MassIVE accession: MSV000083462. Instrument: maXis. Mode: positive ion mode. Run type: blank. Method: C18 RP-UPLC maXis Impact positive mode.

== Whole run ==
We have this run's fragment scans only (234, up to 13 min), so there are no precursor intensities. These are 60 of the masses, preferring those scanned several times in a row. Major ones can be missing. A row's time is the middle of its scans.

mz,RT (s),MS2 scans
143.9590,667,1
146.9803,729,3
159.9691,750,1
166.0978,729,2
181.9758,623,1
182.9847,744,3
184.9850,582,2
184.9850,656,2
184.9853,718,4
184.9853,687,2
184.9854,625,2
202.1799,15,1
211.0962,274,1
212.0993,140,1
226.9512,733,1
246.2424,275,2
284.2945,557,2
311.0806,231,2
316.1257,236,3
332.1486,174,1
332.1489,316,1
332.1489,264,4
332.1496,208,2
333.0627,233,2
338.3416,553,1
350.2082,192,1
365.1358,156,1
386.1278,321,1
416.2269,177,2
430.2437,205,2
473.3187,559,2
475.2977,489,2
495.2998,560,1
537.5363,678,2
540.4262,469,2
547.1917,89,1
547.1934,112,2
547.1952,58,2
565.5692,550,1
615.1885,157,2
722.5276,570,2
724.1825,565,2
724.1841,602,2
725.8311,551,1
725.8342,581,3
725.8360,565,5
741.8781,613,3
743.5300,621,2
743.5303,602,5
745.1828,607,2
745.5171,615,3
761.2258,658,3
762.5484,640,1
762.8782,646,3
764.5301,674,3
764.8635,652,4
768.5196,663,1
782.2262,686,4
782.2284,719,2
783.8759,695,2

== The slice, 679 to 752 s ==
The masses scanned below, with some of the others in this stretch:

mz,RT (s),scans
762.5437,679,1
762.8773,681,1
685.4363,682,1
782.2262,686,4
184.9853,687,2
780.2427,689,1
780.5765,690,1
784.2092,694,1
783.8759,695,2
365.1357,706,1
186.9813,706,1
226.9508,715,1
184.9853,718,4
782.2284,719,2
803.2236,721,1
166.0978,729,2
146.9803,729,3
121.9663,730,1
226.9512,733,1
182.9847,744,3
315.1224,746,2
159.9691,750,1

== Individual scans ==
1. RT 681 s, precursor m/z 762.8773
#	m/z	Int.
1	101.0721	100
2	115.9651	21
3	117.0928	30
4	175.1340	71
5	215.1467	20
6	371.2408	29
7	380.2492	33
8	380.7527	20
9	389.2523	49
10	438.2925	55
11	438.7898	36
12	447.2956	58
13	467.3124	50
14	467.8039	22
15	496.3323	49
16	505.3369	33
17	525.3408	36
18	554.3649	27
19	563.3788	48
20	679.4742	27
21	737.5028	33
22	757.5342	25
Low-mass fragments fit 117.0928 C6H13O2+, 101.0721 C4H9N2O+.

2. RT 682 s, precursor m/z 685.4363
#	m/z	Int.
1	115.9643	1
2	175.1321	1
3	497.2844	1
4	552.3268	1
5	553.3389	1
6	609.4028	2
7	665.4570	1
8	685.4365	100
[M+Na]+ of C42H63O4P, probably Tris(2,4-di-tert-butylphenyl)phosphate, CC(C)(C)c1ccc(OP(=O)(Oc2ccc(C(C)(C)C)cc2C(C)(C)C)Oc2ccc(C(C)(C)C)cc2C(C)(C)C)c(C(C)(C)C)c1. Likely class: Organic phosphoric acids and derivatives. This ion alone may not settle the call.

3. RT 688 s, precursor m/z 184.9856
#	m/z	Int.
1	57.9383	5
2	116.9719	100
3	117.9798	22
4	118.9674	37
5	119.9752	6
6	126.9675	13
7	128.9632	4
Likely inorganic or metal-containing ion.

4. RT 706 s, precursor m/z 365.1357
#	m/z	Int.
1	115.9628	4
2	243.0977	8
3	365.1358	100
Best ion formula, uncertain: C20H22NaO5+. This scan alone may not settle the call.
Peak formulas, by exact mass: 365.1358 C20H22NaO5+ (precursor); 243.0977 C13H16NaO3+

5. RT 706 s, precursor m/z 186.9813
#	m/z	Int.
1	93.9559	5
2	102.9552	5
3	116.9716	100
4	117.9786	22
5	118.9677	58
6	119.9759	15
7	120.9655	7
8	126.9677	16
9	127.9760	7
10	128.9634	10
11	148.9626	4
Likely inorganic or metal-containing ion.

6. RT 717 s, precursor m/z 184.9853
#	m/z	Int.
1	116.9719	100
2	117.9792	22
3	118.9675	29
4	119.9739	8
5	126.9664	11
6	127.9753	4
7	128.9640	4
Likely inorganic or metal-containing ion.

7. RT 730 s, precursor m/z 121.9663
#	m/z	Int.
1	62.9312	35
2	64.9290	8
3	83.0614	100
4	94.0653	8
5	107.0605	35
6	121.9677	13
Likely inorganic or metal-containing ion. This scan alone may not settle the call.

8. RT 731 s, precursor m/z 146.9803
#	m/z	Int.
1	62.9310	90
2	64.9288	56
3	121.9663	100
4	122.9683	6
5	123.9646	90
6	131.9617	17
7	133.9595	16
Likely inorganic or metal-containing ion.

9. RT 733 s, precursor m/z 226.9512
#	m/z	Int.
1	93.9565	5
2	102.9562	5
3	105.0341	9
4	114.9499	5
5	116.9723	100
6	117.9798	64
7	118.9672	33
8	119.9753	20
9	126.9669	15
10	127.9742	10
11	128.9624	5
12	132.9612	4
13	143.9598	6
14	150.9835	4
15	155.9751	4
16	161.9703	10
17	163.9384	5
Likely salt cluster ion.

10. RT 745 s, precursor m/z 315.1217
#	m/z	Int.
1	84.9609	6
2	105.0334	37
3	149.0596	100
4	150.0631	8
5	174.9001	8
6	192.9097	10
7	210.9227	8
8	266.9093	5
Tentatively Diethylene glycol dibenzoate, O=C(OCCOCCOC(=O)c1ccccc1)c1ccccc1 (C18H18O5, [M+H]+). This scan alone may not settle the call.
Peak formulas, by exact mass: 149.0596 C9H9O2+; 105.0334 C7H5O+
Chance of each structure for C18H18O5 [M+H]+: Diethylene glycol dibenzoate, O=C(OCCOCCOC(=O)c1ccccc1)c1ccccc1: 56%; other: 44%

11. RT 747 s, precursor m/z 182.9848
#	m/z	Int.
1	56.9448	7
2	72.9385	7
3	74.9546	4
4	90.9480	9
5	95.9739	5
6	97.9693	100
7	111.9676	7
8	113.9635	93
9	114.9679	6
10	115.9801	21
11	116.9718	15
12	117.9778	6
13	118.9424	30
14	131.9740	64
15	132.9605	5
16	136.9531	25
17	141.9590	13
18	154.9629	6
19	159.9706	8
Likely inorganic or metal-containing ion.

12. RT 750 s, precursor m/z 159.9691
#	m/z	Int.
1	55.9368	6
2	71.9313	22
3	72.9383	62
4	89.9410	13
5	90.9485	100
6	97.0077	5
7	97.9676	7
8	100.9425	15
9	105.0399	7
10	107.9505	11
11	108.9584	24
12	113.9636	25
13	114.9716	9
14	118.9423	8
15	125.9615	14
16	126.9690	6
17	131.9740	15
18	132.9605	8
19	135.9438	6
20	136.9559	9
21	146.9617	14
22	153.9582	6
Likely inorganic or metal-containing ion.

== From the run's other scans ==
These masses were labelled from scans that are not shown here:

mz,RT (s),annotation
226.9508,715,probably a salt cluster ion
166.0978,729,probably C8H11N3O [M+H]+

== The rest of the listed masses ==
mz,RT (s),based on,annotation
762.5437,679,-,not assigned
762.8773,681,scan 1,not assigned
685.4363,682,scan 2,"likely Tris(2,4-di-tert-butylphenyl)phosphate, C42H63O4P [M+Na]+, usually a lab contaminant"
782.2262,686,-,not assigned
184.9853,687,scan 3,probably an inorganic or metal-containing ion
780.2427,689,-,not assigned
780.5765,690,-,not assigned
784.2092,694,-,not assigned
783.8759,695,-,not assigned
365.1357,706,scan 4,tentatively C20H22NaO5+
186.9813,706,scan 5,probably an inorganic or metal-containing ion
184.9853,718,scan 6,probably an inorganic or metal-containing ion
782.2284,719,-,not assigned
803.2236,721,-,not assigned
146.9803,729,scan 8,probably an inorganic or metal-containing ion
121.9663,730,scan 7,probably an inorganic or metal-containing ion
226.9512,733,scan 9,probably a salt cluster ion
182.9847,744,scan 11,probably an inorganic or metal-containing ion
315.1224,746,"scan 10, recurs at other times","tentatively Diethylene glycol dibenzoate, C18H18O5 [M+H]+, usually a lab contaminant (perhaps background, or a peak's tail)"
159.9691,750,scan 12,probably an inorganic or metal-containing ion